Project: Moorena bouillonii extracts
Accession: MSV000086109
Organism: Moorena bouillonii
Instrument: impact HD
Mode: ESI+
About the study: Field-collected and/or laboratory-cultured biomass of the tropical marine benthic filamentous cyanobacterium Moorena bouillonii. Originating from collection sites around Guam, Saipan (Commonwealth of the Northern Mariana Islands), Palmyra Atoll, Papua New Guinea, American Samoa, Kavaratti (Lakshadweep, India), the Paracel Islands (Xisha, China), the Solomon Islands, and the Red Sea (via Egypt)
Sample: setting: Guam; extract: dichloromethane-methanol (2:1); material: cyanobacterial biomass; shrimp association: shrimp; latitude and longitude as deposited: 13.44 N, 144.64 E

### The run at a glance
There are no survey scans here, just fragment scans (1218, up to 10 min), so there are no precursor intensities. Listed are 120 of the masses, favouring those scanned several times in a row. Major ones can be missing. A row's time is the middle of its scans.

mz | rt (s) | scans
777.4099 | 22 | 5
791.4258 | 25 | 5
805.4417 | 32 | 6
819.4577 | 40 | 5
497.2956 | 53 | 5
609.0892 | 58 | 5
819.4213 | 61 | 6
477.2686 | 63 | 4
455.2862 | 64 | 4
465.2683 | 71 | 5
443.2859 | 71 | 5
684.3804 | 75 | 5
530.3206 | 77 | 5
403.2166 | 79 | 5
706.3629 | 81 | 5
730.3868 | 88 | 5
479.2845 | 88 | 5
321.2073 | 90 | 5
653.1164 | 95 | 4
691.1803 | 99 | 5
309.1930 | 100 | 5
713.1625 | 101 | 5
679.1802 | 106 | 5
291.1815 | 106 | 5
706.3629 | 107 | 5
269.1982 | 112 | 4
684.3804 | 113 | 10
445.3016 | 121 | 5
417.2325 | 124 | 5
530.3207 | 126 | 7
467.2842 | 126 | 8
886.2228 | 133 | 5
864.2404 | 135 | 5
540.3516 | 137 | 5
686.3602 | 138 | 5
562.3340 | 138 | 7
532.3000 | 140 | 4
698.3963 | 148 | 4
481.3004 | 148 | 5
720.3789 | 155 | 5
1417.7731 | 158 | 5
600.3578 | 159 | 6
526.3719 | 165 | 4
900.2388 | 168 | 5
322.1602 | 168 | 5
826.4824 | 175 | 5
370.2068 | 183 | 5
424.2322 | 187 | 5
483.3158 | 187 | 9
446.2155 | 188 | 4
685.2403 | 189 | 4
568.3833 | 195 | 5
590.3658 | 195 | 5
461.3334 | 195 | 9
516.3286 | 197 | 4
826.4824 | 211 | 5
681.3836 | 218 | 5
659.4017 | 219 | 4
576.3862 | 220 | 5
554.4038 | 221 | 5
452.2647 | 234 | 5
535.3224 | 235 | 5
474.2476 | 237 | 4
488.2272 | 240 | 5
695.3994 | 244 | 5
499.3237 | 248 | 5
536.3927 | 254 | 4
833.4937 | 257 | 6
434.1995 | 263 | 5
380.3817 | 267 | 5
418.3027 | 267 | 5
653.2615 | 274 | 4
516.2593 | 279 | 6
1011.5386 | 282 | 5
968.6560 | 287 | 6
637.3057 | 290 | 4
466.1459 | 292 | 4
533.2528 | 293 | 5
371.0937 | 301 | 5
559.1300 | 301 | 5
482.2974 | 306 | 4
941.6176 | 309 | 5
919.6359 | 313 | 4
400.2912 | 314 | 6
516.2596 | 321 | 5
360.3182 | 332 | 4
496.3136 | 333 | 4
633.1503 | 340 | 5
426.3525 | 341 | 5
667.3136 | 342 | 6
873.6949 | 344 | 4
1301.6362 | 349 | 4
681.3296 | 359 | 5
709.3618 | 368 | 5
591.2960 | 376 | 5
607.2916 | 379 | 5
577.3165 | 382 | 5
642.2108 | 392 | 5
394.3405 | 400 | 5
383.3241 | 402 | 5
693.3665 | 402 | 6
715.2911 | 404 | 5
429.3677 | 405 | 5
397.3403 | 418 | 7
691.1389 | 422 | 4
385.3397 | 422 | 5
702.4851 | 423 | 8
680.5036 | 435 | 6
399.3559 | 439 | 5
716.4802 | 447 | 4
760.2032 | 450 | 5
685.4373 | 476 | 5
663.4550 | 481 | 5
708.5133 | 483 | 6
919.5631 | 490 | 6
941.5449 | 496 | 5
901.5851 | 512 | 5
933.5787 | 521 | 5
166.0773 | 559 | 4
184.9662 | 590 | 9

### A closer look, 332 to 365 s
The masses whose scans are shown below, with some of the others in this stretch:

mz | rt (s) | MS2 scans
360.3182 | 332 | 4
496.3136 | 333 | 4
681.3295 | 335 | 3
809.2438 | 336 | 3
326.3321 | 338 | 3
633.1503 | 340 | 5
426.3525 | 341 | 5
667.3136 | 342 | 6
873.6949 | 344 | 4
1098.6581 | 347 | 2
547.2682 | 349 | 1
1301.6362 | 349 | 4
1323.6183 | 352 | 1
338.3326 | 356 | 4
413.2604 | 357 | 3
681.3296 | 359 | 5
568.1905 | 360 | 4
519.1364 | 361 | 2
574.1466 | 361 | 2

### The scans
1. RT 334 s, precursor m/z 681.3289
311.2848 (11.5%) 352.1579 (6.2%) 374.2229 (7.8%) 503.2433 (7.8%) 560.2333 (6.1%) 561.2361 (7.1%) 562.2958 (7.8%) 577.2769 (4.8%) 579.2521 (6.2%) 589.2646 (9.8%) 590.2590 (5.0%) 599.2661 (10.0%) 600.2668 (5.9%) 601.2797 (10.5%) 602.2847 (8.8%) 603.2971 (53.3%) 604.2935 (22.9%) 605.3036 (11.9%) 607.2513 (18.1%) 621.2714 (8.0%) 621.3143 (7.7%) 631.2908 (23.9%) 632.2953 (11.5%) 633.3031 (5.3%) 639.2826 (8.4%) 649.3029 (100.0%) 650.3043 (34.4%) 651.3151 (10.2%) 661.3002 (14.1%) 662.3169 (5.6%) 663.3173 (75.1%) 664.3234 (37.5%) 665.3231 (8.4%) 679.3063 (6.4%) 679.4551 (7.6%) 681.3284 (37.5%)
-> Likely formula C39H44N4O7 ([M+H]+, ion C39H45N4O7+). Estimated probability 0.92. Likely class: Tetrapyrroles and derivatives.
Assigned peaks:
681.3284 C39H45N4O7+ (precursor)
663.3173 C39H43N4O6+
649.3029 C38H41N4O6+
639.2826 C36H39N4O7+
631.2908 C38H39N4O5+
621.2714 C36H37N4O6+
604.2935 C38H40N2O5+•
603.2971 C37H39N4O4+
602.2847 C34H40N3O7+
601.2797 C37H37N4O4+
599.2661 C37H35N4O4+
589.2646 C32H37N4O7+
562.2958 C37H40NO4+
561.2361 C30H33N4O7+
374.2229 C24H28N3O+

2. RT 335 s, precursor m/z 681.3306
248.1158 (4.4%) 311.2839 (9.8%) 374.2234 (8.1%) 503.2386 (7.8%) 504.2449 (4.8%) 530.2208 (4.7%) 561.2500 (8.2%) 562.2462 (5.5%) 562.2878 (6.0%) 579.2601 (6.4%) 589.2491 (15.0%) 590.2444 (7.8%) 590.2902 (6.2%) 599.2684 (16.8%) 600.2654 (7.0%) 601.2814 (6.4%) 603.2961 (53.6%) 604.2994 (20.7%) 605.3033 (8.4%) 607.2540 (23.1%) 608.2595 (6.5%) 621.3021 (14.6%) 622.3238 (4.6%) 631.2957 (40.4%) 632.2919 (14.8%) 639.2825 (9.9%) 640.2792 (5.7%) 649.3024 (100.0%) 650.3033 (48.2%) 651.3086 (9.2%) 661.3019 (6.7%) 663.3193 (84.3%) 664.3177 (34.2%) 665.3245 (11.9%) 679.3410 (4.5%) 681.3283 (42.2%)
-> Likely formula C39H44N4O7 ([M+H]+, ion C39H45N4O7+). Estimated probability 0.93. Likely class: Tetrapyrroles and derivatives.
Assigned peaks:
681.3283 C39H45N4O7+ (precursor)
663.3193 C39H43N4O6+
649.3024 C38H41N4O6+
639.2825 C36H39N4O7+
607.2540 C35H35N4O6+
603.2961 C37H39N4O4+
601.2814 C37H37N4O4+
590.2902 C38H40NO5+
579.2601 C34H35N4O5+
561.2500 C34H33N4O4+
374.2234 C24H28N3O+

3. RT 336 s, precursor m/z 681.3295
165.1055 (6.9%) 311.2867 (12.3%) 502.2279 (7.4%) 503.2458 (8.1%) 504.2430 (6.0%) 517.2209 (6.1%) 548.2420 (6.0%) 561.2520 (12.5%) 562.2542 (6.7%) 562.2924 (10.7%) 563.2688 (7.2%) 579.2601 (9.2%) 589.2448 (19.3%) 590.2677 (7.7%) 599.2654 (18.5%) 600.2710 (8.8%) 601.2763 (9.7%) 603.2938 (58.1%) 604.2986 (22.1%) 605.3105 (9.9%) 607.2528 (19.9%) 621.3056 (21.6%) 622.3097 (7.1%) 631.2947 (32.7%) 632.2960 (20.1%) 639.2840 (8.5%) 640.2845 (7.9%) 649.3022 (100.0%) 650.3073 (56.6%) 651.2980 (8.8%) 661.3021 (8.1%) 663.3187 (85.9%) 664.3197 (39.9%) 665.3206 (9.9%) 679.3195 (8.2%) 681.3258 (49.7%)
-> Likely formula C39H44N4O7 ([M+H]+, ion C39H45N4O7+). Estimated probability 0.93. Likely class: Tetrapyrroles and derivatives.
Assigned peaks:
663.3187 C39H43N4O6+
649.3022 C38H41N4O6+
621.3056 C37H41N4O5+
607.2528 C35H35N4O6+
605.3105 C37H41N4O4+
603.2938 C34H41N3O7+•
599.2654 C37H35N4O4+
589.2448 C37H35NO6+•
579.2601 C34H35N4O5+
562.2924 C32H40N3O6+
562.2542 C31H36N3O7+
561.2520 C36H35NO5+•
548.2420 C35H34NO5+
517.2209 C31H33O7+
504.2430 C36H30N3+
502.2279 C36H28N3+

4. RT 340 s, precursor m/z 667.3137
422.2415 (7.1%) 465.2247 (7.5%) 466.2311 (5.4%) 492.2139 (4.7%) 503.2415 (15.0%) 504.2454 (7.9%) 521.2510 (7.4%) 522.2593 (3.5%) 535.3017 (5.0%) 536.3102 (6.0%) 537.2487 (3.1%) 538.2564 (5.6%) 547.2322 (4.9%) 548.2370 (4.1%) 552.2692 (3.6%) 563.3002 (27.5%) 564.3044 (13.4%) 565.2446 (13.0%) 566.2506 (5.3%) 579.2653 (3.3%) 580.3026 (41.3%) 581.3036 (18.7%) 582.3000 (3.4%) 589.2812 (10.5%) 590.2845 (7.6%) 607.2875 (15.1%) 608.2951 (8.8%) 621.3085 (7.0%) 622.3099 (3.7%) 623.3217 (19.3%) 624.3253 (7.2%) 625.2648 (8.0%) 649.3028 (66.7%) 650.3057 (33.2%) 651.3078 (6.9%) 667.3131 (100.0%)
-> Best ion formula, uncertain: C38H43N4O7+. Estimated probability 0.55.
Assigned peaks:
667.3131 C38H43N4O7+ (precursor)
649.3028 C38H41N4O6+
625.2648 C35H37N4O7+
623.3217 C37H43N4O5+
621.3085 C37H41N4O5+
590.2845 C33H40N3O7+
589.2812 C36H37N4O4+
565.2446 C33H33N4O5+
552.2692 C30H38N3O7+
548.2370 C30H34N3O7+
547.2322 C33H31N4O4+
538.2564 C29H36N3O7+
537.2487 C32H33N4O4+
522.2593 C29H36N3O6+
521.2510 C29H35N3O6+•
504.2454 C36H30N3+
492.2139 C27H30N3O6+
465.2247 C26H31N3O5+•
422.2415 C22H34N2O6+•

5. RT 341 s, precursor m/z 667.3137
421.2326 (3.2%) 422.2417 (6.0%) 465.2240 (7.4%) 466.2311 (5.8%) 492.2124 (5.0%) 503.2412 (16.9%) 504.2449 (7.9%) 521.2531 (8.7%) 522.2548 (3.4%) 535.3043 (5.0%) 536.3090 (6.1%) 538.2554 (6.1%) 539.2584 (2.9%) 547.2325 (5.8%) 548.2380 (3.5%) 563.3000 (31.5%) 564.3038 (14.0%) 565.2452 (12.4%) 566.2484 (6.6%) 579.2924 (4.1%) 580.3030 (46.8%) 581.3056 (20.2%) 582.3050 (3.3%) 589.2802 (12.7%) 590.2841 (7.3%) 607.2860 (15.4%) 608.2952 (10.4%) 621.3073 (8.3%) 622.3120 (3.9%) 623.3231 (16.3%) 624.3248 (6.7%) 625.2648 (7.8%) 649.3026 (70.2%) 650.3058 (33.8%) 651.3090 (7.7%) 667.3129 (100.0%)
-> Best ion formula, uncertain: C38H43N4O7+.

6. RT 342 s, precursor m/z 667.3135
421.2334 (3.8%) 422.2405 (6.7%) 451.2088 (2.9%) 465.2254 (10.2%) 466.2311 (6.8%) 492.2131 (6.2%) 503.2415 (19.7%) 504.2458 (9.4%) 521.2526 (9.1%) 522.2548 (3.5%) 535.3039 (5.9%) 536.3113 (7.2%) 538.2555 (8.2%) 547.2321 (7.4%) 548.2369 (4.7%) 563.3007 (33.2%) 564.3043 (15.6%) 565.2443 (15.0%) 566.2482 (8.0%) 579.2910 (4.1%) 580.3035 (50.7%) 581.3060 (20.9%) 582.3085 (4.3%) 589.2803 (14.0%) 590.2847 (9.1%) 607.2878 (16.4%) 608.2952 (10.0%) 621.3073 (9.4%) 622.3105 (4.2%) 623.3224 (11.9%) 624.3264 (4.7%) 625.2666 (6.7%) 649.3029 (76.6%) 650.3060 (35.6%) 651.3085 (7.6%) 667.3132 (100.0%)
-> Best ion formula, uncertain: C38H43N4O7+.

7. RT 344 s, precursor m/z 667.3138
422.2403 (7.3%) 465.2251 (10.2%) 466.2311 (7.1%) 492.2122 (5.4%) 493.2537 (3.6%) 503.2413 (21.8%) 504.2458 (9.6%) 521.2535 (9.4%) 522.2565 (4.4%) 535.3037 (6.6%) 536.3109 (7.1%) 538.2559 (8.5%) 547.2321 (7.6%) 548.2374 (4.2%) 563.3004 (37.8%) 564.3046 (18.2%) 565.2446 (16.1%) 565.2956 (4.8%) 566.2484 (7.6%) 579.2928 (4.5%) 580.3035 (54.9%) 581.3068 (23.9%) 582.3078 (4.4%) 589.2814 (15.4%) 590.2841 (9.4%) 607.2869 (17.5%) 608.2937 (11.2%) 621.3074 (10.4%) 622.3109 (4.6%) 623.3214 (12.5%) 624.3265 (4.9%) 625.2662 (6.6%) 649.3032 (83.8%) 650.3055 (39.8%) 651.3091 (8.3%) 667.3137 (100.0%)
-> Best ion formula, uncertain: C38H43N4O7+.

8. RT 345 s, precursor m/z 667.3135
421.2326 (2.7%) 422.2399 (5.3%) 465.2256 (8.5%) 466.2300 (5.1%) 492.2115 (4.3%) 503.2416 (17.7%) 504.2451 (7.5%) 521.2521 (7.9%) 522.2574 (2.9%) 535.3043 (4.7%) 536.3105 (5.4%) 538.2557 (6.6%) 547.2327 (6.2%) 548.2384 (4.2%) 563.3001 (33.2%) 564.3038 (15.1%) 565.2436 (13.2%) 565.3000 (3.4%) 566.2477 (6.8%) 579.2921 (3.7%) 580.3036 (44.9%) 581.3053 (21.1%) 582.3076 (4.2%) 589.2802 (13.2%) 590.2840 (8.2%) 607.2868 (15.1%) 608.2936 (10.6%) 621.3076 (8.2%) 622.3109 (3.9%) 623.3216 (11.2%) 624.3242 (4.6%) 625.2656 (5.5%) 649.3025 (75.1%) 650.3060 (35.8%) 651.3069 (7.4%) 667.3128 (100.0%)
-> Best ion formula, uncertain: C38H43N4O7+. Estimated probability 0.55.
Assigned peaks:
667.3128 C38H43N4O7+ (precursor)
649.3025 C38H41N4O6+
625.2656 C35H37N4O7+
623.3216 C37H43N4O5+
621.3076 C37H41N4O5+
590.2840 C33H40N3O7+
589.2802 C36H37N4O4+
565.2436 C33H33N4O5+
548.2384 C30H34N3O7+
547.2327 C33H31N4O4+
538.2557 C29H36N3O7+
492.2115 C27H30N3O6+

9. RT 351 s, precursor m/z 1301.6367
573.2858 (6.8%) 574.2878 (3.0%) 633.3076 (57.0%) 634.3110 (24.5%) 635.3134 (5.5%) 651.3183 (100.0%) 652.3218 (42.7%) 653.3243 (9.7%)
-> Best ion formula, uncertain: C76H85N8O12+. Another ion of the same compound would help confirm this. Some main peaks are unassigned, so the spectrum may be mixed.

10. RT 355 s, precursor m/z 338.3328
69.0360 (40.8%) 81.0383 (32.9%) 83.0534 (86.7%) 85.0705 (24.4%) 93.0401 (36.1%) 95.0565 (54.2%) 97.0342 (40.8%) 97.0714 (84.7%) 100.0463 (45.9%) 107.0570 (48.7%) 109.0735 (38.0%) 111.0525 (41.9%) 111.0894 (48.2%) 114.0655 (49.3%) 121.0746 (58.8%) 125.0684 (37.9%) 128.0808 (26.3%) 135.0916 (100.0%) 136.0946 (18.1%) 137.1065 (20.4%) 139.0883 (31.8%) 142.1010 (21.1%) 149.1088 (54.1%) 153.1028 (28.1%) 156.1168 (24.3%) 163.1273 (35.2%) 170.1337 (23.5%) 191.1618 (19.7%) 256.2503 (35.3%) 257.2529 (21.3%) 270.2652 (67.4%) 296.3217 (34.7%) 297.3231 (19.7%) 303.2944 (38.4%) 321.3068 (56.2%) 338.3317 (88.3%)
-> Mass differences fit NH3 to 321.3068, H2O + NH3 to 303.2944, C2H2O to 296.3217. Fragments with one fitting formula: 135.0916 C8H11N2+. Formula: undetermined. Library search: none.

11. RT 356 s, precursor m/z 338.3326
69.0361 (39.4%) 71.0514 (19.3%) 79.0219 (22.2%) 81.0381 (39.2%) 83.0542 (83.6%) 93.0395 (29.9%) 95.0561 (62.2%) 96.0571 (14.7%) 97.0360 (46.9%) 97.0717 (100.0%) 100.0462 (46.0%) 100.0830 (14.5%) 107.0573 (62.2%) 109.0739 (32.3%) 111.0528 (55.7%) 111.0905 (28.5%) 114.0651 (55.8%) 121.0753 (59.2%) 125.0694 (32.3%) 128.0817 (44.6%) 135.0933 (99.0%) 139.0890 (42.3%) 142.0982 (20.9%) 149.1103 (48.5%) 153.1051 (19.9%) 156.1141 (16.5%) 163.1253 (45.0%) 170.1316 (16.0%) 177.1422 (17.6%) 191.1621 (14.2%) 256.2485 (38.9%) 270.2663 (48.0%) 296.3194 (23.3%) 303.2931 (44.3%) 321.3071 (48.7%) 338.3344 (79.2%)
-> Fragments with one fitting formula: 128.0817 C5H10N3O+. Formula: undetermined. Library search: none.

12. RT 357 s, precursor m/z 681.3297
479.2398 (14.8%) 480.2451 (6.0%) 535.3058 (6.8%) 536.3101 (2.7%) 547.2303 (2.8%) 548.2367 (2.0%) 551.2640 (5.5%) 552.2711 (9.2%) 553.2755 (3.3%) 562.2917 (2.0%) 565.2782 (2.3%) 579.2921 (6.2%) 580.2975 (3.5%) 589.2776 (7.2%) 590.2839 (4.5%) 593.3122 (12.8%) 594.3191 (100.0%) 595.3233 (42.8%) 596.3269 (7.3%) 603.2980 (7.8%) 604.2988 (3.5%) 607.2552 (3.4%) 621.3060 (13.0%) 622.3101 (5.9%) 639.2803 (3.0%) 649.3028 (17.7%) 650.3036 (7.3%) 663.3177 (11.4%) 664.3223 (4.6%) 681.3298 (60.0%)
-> Formula only (level 4): C39H47ClF2N2O4, [M+H]+.
Assigned peaks:
681.3298 C39H48ClF2N2O4+ (precursor)
663.3177 C39H46ClF2N2O3+
649.3028 C38H44ClF2N2O3+
621.3060 C37H44ClF2N2O2+
603.2980 C36H44ClN2O4+
594.3191 C39H42F2NO2+
552.2711 C36H36F2NO2+
479.2398 C30H33F2O3+

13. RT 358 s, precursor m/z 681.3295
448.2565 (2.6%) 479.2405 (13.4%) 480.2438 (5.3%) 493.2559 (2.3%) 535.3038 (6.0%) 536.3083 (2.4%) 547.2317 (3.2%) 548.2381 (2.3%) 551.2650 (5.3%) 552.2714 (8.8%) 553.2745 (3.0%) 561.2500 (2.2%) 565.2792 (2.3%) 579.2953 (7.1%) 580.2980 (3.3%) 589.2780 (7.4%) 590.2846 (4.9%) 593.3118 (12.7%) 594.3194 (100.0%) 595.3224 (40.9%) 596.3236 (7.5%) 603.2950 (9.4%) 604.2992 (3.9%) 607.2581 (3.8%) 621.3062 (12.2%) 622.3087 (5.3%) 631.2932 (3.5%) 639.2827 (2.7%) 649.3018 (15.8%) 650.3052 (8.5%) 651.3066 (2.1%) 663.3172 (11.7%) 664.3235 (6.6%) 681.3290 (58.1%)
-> Best formula C37H43F3N4O5 as [M+H]+; not identified further.
Assigned peaks:
681.3290 C37H44F3N4O5+ (precursor)
663.3172 C37H42F3N4O4+
649.3018 C36H40F3N4O4+
603.2950 C35H38F3N4O2+
594.3194 C36H43F3NO3+

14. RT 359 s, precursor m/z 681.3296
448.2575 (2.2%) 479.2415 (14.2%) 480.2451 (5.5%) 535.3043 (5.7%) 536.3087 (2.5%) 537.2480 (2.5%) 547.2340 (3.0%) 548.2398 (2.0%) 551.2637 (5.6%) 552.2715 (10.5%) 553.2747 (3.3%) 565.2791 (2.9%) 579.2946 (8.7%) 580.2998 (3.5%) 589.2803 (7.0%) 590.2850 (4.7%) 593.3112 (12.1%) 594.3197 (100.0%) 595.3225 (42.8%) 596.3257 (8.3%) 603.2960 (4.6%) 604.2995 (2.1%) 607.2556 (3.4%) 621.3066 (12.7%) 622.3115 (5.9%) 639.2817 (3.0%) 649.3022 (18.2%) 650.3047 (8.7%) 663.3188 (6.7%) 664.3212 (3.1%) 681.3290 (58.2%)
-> Mass differences fit CH4O to 649.3022, C2H4O2 to 621.3066. Formula: undetermined. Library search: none.

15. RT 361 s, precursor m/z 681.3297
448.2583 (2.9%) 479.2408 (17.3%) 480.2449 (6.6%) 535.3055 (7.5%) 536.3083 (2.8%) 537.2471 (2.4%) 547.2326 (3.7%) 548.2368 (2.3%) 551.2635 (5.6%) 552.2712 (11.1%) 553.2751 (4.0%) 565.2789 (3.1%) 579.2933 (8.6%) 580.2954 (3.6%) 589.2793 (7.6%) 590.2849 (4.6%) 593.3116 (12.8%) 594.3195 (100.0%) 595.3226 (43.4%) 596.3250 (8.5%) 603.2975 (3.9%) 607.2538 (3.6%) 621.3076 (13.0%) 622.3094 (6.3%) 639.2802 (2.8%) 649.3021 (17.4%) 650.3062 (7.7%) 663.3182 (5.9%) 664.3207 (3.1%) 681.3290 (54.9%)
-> Level 4: C32H41FN10O6 | [M+H]+.
Assigned peaks:
681.3290 C32H42FN10O6+ (precursor)
663.3182 C32H40FN10O5+
649.3021 C31H38FN10O5+
594.3195 C31H41FN7O4+

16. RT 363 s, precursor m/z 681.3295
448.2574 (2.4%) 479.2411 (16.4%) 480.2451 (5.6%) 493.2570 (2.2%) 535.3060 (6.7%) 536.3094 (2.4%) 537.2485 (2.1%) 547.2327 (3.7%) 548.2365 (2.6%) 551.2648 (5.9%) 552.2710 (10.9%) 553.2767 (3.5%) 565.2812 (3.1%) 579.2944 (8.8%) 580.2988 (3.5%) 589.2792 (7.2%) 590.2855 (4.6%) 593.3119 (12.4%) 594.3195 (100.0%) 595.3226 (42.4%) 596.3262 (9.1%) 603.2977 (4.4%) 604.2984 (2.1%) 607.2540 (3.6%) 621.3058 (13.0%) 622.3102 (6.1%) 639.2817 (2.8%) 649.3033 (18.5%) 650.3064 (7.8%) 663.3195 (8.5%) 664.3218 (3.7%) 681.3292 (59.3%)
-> Mass differences fit CH4O to 649.3033, C2H4O2 to 621.3058. Formula: undetermined. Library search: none.

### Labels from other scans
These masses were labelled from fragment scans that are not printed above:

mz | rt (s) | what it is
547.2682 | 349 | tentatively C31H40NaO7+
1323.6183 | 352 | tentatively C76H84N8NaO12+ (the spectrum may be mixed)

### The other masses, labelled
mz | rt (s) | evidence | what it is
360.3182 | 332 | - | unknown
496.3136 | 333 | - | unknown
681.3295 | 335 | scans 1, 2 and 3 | probably C39H44N4O7 [M+H]+
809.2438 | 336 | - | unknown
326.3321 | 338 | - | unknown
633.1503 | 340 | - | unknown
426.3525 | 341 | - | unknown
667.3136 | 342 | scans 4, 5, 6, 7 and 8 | tentatively C38H43N4O7+
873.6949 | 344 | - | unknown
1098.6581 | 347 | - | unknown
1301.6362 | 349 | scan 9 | tentatively C76H85N8O12+ (the spectrum may be mixed)
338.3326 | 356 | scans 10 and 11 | unknown
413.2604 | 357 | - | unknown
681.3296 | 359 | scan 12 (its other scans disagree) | probably C39H47ClF2N2O4 [M+H]+
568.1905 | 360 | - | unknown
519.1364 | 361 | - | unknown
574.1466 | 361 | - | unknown